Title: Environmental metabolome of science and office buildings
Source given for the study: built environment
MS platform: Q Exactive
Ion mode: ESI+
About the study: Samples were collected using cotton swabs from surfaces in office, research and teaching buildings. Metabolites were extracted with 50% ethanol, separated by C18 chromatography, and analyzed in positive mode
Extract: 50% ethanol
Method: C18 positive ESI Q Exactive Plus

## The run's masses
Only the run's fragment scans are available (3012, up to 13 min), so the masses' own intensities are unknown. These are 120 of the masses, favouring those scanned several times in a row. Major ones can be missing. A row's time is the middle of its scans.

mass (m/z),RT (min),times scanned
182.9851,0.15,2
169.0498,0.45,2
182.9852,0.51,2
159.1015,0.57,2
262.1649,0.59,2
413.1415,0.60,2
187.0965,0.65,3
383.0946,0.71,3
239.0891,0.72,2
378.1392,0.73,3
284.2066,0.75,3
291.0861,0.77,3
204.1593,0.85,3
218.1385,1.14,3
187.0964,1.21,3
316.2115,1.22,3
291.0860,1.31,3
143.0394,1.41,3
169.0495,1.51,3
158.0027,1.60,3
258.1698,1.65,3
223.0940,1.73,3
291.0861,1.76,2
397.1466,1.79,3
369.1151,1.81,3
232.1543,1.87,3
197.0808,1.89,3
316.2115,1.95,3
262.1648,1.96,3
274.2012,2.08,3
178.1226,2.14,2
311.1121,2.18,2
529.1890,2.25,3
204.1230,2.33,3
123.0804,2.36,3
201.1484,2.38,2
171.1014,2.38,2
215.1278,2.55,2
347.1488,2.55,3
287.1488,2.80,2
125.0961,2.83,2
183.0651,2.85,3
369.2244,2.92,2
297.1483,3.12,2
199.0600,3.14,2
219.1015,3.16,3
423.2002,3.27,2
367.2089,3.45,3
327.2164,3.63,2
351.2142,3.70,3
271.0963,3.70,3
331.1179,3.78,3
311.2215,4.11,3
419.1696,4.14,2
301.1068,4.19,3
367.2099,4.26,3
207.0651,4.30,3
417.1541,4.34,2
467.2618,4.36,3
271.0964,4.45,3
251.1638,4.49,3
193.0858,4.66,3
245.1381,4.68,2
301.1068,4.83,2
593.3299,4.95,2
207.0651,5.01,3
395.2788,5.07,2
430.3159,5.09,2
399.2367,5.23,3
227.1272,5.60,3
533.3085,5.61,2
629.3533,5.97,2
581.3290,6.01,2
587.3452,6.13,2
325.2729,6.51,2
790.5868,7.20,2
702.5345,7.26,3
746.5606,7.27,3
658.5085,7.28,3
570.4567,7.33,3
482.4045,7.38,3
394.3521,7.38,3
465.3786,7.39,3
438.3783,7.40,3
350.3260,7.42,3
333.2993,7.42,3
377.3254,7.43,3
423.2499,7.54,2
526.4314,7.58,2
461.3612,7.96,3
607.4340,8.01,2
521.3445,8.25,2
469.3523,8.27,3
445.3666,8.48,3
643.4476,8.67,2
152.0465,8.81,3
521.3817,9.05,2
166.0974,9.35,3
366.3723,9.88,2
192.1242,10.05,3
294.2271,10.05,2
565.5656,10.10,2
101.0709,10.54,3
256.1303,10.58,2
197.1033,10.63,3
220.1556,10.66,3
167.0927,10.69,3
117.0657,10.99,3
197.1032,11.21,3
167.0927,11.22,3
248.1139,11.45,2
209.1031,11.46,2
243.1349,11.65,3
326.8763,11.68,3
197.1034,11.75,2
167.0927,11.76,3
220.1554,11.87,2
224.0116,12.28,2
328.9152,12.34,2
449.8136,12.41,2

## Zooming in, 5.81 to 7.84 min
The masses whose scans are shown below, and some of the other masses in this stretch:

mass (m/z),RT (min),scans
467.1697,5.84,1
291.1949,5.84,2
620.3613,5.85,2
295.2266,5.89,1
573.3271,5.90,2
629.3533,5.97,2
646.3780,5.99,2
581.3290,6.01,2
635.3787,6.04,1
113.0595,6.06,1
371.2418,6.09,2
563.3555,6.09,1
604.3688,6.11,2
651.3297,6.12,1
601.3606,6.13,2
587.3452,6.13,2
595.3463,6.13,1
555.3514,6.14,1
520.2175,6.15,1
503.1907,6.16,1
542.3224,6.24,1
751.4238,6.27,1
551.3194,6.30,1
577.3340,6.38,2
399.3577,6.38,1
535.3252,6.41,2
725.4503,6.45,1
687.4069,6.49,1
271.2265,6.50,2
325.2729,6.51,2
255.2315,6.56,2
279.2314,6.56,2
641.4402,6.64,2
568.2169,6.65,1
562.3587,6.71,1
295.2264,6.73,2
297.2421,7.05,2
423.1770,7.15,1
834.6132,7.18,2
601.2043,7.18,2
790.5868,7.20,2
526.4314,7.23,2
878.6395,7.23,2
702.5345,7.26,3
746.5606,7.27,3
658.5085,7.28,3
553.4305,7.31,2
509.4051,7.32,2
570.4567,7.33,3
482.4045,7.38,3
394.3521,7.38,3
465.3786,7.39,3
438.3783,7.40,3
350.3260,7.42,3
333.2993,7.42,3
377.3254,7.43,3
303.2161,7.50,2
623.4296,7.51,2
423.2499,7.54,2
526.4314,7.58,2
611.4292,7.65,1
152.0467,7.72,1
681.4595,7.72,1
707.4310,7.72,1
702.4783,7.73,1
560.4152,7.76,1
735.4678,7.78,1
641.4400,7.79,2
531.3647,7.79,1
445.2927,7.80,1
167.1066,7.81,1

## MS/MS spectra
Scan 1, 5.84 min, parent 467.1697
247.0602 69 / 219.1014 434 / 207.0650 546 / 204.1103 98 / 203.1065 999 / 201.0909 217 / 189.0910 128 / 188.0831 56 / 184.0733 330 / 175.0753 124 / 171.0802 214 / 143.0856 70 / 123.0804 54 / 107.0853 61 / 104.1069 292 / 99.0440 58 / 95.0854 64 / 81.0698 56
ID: Small ions: 143.0856 C11H11+, 107.0853 C8H11+, 104.1069 C5H14NO+, 99.0440 C5H7O2+, 95.0854 C7H11+, 81.0698 C6H9+. Commonly read as 104.1069 (choline), though other structures fit.

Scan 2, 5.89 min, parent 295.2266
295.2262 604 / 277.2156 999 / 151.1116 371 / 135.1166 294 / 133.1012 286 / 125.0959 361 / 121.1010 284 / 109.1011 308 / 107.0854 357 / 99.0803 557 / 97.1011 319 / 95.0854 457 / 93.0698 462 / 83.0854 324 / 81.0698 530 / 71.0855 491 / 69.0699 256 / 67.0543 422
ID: Likely formula C18H30O3 ([M+H]+, ion C18H31O3+). (p = 0.95). Likely class: Fatty Acyls.
Peaks:
- 67.0543: C5H7+
- 69.0699: C5H9+
- 71.0855: C5H11+
- 81.0698: C6H9+
- 83.0854: C6H11+
- 93.0698: C7H9+
- 95.0854: C7H11+
- 97.1011: C7H13+
- 99.0803: C6H11O+
- 107.0854: C8H11+
- 109.1011: C8H13+
- 133.1012: C10H13+
- 135.1166: C10H15+
- 151.1116: C10H15O+
- 277.2156: C18H29O2+ (loss of H2O)
- 295.2262: C18H31O3+ (precursor)

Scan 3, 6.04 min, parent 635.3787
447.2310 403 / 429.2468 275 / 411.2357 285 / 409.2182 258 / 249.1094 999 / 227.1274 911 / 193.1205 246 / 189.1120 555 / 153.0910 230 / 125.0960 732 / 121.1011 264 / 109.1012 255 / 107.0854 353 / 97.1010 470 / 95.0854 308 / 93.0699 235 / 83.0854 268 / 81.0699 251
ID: Small ions: 153.0910 C9H13O2+, 109.1012 C8H13+, 107.0854 C8H11+, 97.1010 C7H13+, 95.0854 C7H11+, 93.0699 C7H9+, 83.0854 C6H11+, 81.0699 C6H9+.

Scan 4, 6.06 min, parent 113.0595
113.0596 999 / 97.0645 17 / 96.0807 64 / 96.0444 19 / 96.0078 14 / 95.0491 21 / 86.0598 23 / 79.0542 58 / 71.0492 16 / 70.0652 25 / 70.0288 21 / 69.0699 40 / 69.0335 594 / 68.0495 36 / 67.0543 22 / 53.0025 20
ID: [M+H-H2O]+ of C6H10O3; best candidate, uncertain: (Hydroxyethyl)methacrylate, C=C(C)C(=O)OCCO. (p = 0.67).
Candidates for C6H10O3 [M+H-H2O]+, with the chance of each:
- (Hydroxyethyl)methacrylate, C=C(C)C(=O)OCCO (0.67)
- not listed (0.33)
Peaks:
- 69.0335: C4H5O+ (loss of C2H4O)
- 69.0699: C5H9+ (loss of CO2)
- 113.0596: C6H9O2+ (precursor)

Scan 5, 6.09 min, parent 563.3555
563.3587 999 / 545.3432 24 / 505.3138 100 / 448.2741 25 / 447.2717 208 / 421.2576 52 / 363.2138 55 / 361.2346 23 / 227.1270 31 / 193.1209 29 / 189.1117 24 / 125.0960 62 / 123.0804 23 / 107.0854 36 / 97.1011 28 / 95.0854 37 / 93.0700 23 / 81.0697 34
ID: Small ions: 107.0854 C8H11+, 97.1011 C7H13+, 95.0854 C7H11+, 93.0700 C7H9+, 81.0697 C6H9+. Tentative formulas, best first: C30H52NaO8+, score 0.42.

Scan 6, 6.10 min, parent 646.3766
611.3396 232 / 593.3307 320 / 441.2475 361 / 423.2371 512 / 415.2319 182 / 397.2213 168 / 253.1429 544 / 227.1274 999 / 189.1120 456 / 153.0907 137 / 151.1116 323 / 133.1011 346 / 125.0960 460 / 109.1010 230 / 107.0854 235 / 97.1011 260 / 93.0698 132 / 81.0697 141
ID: Ion formula probably C32H56NO12+. This ion alone may not settle the call. (p = 0.52).
Peaks:
- 81.0697: C6H9+
- 93.0698: C7H9+
- 97.1011: C7H13+
- 107.0854: C8H11+
- 109.1010: C8H13+
- 133.1011: C10H13+
- 151.1116: C10H15O+
- 153.0907: C9H13O2+
- 189.1120: C9H17O4+
- 227.1274: C12H19O4+
- 253.1429: C14H21O4+
- 397.2213: C21H33O7+
- 415.2319: C21H35O8+
- 423.2371: C23H35O7+
- 441.2475: C23H37O8+
- 593.3307: C32H49O10+ (loss of 2 H2O + NH3)

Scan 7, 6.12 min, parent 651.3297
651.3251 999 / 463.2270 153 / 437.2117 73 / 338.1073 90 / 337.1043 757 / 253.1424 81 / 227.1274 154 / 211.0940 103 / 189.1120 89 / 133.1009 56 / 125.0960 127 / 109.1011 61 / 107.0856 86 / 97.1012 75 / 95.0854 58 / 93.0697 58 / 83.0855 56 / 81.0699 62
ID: Small ions: 133.1009 C10H13+, 109.1011 C8H13+, 107.0856 C8H11+, 97.1012 C7H13+, 95.0854 C7H11+, 93.0697 C7H9+, 83.0855 C6H11+, 81.0699 C6H9+.

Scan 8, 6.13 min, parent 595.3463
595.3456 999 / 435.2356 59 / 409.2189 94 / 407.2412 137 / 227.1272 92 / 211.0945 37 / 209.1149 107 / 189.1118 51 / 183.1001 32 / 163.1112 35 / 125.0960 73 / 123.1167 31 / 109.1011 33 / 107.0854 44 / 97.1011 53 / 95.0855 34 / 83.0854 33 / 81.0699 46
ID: Ion formula probably C32H51O10+. This ion alone may not settle the call. (p = 0.83).
Peaks:
- 81.0699: C6H9+
- 83.0854: C6H11+
- 95.0855: C7H11+
- 97.1011: C7H13+
- 107.0854: C8H11+
- 109.1011: C8H13+
- 123.1167: C9H15+
- 163.1112: C11H15O+
- 189.1118: C9H17O4+
- 227.1272: C12H19O4+
- 407.2412: C23H35O6+
- 595.3456: C32H51O10+ (precursor)

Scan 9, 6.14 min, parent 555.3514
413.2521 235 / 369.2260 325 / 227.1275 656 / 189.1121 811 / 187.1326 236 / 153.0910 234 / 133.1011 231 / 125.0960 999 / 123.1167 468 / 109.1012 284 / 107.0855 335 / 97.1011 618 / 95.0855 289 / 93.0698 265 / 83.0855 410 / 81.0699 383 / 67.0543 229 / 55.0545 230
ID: Tentative formulas, best first: C30H51O9+, score 0.73. If C30H51O9+: assigned ions: 413.2521 C22H37O7+, 369.2260 C20H33O6+, 227.1275 C12H19O4+, 189.1121 C9H17O4+, 187.1326 C10H19O3+, 153.0910 C9H13O2+, 133.1011 C10H13+, 123.1167 C9H15+, 109.1012 C8H13+, 107.0855 C8H11+, 97.1011 C7H13+, 95.0855 C7H11+, 93.0698 C7H9+, 83.0855 C6H11+, 81.0699 C6H9+, 67.0543 C5H7+, 55.0545 C4H7+.

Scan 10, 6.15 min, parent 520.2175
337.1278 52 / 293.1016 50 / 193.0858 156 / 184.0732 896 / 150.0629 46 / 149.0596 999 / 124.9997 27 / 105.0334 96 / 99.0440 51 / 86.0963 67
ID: Small ions: 99.0440 C5H7O2+, 86.0963 C5H12N+.

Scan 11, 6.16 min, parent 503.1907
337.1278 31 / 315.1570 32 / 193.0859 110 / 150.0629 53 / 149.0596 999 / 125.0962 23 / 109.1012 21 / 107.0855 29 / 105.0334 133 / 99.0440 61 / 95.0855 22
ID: Likely formula C26H30O10 ([M+H]+, ion C26H31O10+). (p = 0.79).
Candidates for C26H30O10 [M+H]+, with the chance of each:
- O=C(CCC(=O)OCCOCCOC(=O)c1ccccc1)OCCOCCOC(=O)c1ccccc1 (in silico) (0.16)
- not listed (0.84)
Peaks:
- 99.0440: C5H7O2+
- 105.0334: C7H5O+
- 149.0596: C9H9O2+
- 193.0859: C11H13O3+

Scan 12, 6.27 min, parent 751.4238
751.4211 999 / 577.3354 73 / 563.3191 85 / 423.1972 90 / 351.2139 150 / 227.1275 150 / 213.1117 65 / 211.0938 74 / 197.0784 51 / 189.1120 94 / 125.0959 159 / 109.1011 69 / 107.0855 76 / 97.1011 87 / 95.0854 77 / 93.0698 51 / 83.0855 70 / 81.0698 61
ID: Small ions: 109.1011 C8H13+, 107.0855 C8H11+, 97.1011 C7H13+, 95.0854 C7H11+, 93.0698 C7H9+, 83.0855 C6H11+, 81.0698 C6H9+. Tentative formulas, best first: C38H64NaO13+, score 0.30.

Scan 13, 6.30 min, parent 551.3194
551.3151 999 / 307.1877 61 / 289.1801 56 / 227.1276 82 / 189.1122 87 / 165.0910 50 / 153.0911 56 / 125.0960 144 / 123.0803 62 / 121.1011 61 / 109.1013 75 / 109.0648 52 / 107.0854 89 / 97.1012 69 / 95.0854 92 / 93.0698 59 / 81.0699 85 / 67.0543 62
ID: Tentative formulas, best first: C30H47O9+, score 0.65. If C30H47O9+: assigned ions: 289.1801 C18H25O3+, 227.1276 C12H19O4+, 189.1122 C9H17O4+, 165.0910 C10H13O2+, 153.0911 C9H13O2+, 109.1013 C8H13+, 109.0648 C7H9O+, 107.0854 C8H11+, 97.1012 C7H13+, 95.0854 C7H11+, 93.0698 C7H9+, 81.0699 C6H9+, 67.0543 C5H7+.

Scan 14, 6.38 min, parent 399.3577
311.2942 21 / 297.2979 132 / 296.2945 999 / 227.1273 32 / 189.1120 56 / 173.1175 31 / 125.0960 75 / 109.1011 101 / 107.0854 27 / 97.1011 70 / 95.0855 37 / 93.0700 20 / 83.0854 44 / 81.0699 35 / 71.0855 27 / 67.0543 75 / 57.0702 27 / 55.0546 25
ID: Likely pendecamaine, CCCCCCCCCCCCCCCC(=O)NCCC[N+](C)(C)CC(=O)[O-] or a close isomer (C23H46N2O3, [M+H]+). (p = 0.78). Likely class: Carboxylic acids and derivatives.
Peaks:
- 67.0543: C5H7+
- 83.0854: C6H11+
- 97.1011: C7H13+
- 109.1011: C8H13+
- 296.2945: C19H38NO+

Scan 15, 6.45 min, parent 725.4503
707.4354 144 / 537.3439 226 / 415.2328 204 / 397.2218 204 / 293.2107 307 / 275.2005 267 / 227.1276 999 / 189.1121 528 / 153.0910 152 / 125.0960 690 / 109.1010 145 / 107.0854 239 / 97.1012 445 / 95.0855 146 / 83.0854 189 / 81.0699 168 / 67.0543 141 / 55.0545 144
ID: Small ions: 153.0910 C9H13O2+, 109.1010 C8H13+, 107.0854 C8H11+, 97.1012 C7H13+, 95.0855 C7H11+, 83.0854 C6H11+, 81.0699 C6H9+, 67.0543 C5H7+, 55.0545 C4H7+. Tentative formulas, best first: C38H66N2O9P+, score 0.09.

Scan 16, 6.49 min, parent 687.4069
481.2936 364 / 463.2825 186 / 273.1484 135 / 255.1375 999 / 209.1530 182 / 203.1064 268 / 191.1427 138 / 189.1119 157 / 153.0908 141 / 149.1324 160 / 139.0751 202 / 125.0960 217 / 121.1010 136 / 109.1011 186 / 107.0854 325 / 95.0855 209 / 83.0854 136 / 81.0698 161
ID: Small ions: 149.1324 C11H17+, 109.1011 C8H13+, 107.0854 C8H11+, 95.0855 C7H11+, 83.0854 C6H11+, 81.0698 C6H9+. Tentative formulas, best first: C32H64O13P+, score 0.38; C37H60NaO10+, score 0.13.

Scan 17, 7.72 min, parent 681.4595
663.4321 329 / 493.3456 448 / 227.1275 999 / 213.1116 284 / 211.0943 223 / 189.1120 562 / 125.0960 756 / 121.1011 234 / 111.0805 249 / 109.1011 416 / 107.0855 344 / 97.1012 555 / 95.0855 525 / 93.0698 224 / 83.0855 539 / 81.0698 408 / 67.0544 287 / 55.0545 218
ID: Small ions: 111.0805 C7H11O+, 109.1011 C8H13+, 107.0855 C8H11+, 97.1012 C7H13+, 95.0855 C7H11+, 93.0698 C7H9+, 83.0855 C6H11+, 81.0698 C6H9+, 67.0544 C5H7+, 55.0545 C4H7+.

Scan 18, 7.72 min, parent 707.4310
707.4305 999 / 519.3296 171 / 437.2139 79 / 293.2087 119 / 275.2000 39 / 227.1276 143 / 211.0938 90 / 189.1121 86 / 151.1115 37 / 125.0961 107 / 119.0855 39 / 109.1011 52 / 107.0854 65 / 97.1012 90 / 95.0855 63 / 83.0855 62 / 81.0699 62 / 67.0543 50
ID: Ion formula probably C37H64NaO11+.
Peaks:
- 67.0543: C5H7+
- 81.0699: C6H9+
- 83.0855: C6H11+
- 95.0855: C7H11+
- 97.1012: C7H13+
- 107.0854: C8H11+
- 109.1011: C8H13+
- 119.0855: C9H11+
- 151.1115: C10H15O+
- 189.1121: C9H17O4+
- 211.0938: C9H16NaO4+
- 227.1276: C12H19O4+
- 275.2000: C18H27O2+
- 293.2087: C16H30NaO3+
- 437.2139: C21H34NaO8+
- 707.4305: C37H64NaO11+ (precursor)

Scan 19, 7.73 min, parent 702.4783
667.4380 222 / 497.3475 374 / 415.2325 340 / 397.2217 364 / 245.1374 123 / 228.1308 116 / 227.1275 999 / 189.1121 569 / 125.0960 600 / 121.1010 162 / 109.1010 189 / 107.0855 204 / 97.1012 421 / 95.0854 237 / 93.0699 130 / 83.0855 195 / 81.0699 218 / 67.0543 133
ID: Ion formula probably C37H68NO11+.
Peaks:
- 67.0543: C5H7+
- 81.0699: C6H9+
- 83.0855: C6H11+
- 93.0699: C7H9+
- 95.0854: C7H11+
- 97.1012: C7H13+
- 107.0855: C8H11+
- 109.1010: C8H13+
- 189.1121: C9H17O4+
- 227.1275: C12H19O4+
- 245.1374: C12H21O5+
- 397.2217: C21H33O7+
- 415.2325: C21H35O8+
- 497.3475: C28H49O7+

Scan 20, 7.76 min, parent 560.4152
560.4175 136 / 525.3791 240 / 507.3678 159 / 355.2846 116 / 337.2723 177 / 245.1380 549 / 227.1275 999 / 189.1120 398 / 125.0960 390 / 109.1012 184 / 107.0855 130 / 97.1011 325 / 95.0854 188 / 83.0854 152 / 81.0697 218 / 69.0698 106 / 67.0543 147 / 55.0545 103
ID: Ion formula probably C30H58NO8+.
Peaks:
- 55.0545: C4H7+
- 67.0543: C5H7+
- 69.0698: C5H9+
- 81.0697: C6H9+
- 83.0854: C6H11+
- 95.0854: C7H11+
- 97.1011: C7H13+
- 107.0855: C8H11+
- 109.1012: C8H13+
- 189.1120: C9H17O4+
- 227.1275: C12H19O4+
- 245.1380: C12H21O5+
- 337.2723: C21H37O3+
- 355.2846: C21H39O4+
- 507.3678: C30H51O6+ (loss of 2 H2O + NH3)
- 525.3791: C30H53O7+ (loss of H2O + NH3)
- 560.4175: C30H58NO8+ (precursor)

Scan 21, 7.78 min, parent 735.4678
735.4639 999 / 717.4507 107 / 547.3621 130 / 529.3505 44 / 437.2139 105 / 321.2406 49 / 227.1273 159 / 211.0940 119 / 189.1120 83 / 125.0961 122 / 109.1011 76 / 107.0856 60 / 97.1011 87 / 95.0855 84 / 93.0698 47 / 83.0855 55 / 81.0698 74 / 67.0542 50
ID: Small ions: 109.1011 C8H13+, 107.0856 C8H11+, 97.1011 C7H13+, 95.0855 C7H11+, 93.0698 C7H9+, 83.0855 C6H11+, 81.0698 C6H9+, 67.0542 C5H7+.

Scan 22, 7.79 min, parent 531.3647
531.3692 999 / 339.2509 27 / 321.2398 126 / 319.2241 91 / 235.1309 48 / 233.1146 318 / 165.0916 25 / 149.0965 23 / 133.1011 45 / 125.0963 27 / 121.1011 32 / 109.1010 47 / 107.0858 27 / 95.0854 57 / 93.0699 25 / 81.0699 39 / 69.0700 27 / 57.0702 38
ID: Small ions: 149.0965 C10H13O+, 133.1011 C10H13+, 109.1010 C8H13+, 107.0858 C8H11+, 95.0854 C7H11+, 93.0699 C7H9+, 81.0699 C6H9+, 69.0700 C5H9+, 57.0702 C4H9+. Tentative formulas, best first: C30H52NaO6+, score 0.20.

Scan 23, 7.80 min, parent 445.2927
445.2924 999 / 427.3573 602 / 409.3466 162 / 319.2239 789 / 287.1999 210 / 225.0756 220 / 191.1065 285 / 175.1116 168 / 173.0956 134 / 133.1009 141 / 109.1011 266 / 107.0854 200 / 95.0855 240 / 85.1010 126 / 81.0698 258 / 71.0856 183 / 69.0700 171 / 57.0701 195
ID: Small ions: 133.1009 C10H13+, 109.1011 C8H13+, 107.0854 C8H11+, 95.0855 C7H11+, 85.1010 C6H13+, 81.0698 C6H9+, 71.0856 C5H11+, 69.0700 C5H9+, 57.0701 C4H9+.

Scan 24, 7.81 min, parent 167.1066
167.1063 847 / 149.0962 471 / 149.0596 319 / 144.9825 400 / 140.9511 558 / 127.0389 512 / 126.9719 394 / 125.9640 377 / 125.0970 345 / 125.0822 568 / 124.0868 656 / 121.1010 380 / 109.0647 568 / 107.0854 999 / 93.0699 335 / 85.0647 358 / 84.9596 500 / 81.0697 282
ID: Ion formula C10H15O2+; adduct and structure open.

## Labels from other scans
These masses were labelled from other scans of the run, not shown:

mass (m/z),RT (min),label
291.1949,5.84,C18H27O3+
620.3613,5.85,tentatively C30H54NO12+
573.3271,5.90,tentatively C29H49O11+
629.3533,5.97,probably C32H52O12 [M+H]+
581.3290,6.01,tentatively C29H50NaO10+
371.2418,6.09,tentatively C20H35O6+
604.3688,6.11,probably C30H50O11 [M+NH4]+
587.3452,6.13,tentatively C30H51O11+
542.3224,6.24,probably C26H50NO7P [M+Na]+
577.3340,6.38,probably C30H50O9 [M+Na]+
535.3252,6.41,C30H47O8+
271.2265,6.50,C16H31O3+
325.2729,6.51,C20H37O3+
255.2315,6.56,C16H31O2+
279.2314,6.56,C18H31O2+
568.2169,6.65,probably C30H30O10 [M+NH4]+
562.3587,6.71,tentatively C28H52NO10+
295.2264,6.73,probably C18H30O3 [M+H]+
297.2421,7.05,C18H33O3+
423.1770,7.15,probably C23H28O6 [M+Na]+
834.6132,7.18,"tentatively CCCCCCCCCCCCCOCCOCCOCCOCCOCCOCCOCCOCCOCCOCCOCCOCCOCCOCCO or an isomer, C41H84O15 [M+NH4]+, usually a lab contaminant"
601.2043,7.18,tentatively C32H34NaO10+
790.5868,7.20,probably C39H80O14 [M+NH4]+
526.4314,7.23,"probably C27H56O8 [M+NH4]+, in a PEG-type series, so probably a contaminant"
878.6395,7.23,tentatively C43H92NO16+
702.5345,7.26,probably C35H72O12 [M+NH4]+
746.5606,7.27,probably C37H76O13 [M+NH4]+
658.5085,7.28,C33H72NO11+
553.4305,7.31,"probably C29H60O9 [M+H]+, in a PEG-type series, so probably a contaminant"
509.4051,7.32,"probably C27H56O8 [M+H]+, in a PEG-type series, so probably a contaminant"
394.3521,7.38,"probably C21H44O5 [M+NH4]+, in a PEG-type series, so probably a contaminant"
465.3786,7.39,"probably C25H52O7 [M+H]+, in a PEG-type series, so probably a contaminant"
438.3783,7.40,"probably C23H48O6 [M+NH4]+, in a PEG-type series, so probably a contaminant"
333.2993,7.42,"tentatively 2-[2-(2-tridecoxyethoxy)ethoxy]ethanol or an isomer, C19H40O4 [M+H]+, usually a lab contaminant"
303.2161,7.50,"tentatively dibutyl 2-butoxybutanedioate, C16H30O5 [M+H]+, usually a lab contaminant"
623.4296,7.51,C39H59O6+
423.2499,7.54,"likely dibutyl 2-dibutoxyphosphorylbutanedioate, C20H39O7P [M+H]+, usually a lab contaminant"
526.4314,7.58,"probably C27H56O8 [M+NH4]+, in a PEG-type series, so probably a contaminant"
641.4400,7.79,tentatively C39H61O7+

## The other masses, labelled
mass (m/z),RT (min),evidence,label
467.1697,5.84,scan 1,no label
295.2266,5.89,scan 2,probably C18H30O3 [M+H]+
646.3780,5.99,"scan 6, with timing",probably [M+NH4]+ of the molecule that gives 629.3533 (C32H52O12)
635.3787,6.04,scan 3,no label
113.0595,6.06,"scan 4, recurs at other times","tentatively (Hydroxyethyl)methacrylate, C6H10O3 [M+H-H2O]+, usually a lab contaminant (perhaps background, or a peak's tail)"
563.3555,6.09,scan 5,no label
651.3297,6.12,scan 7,no label
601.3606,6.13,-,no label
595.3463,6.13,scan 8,tentatively C32H51O10+
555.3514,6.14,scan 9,no label
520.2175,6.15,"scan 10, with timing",probably [M+NH4]+ of the molecule that gives 503.1907 (C26H30O10)
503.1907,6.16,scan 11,probably C26H30O10 [M+H]+
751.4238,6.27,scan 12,no label
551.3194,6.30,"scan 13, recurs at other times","no label (perhaps background, or a peak's tail)"
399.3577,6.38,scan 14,"likely pendecamaine or an isomer, C23H46N2O3 [M+H]+, usually a lab contaminant"
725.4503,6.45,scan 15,no label
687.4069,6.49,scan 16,no label
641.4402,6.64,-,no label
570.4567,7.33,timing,"probably [M+NH4]+ of the molecule that gives 553.4305 (C29H60O9), in a PEG-type series, so probably a contaminant"
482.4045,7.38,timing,"probably [M+NH4]+ of the molecule that gives 465.3786 (C25H52O7), in a PEG-type series, so probably a contaminant"
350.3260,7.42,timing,"probably [M+NH4]+ of the molecule that gives 333.2993 (tentatively 2-[2-(2-tridecoxyethoxy)ethoxy]ethanol or an isomer), usually a lab contaminant"
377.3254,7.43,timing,"probably [M+H]+ of the molecule that gives 394.3521 (C21H44O5), in a PEG-type series, so probably a contaminant"
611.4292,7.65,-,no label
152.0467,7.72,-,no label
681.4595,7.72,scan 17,no label
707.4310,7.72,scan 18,tentatively C37H64NaO11+
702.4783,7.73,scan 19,tentatively C37H68NO11+
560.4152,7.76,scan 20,tentatively C30H58NO8+
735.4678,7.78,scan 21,no label
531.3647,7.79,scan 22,no label
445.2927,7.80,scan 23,no label
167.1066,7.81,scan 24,probably C10H15O2+

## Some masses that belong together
- At 5.97 min, 2 masses probably come from one molecule, C32H52O12: 629.3533 [M+H]+ and 646.3780 [M+NH4]+.
- At 6.16 min, 2 masses probably come from one molecule, C26H30O10: 503.1907 [M+H]+ and 520.2175 [M+NH4]+.
- At 7.31 min, 2 masses probably come from one molecule, C29H60O9, in a PEG-type series, so probably a contaminant: 553.4305 [M+H]+ and 570.4567 [M+NH4]+.
- At 7.38 min, 2 masses probably come from one molecule, C21H44O5, in a PEG-type series, so probably a contaminant: 394.3521 [M+NH4]+ and 377.3254 [M+H]+.
- At 7.39 min, 2 masses probably come from one molecule, C25H52O7, in a PEG-type series, so probably a contaminant: 465.3786 [M+H]+ and 482.4045 [M+NH4]+.
- At 7.42 min, 2 masses probably come from one molecule, tentatively 2-[2-(2-tridecoxyethoxy)ethoxy]ethanol or an isomer (C19H40O4), usually a lab contaminant: 333.2993 [M+H]+ and 350.3260 [M+NH4]+.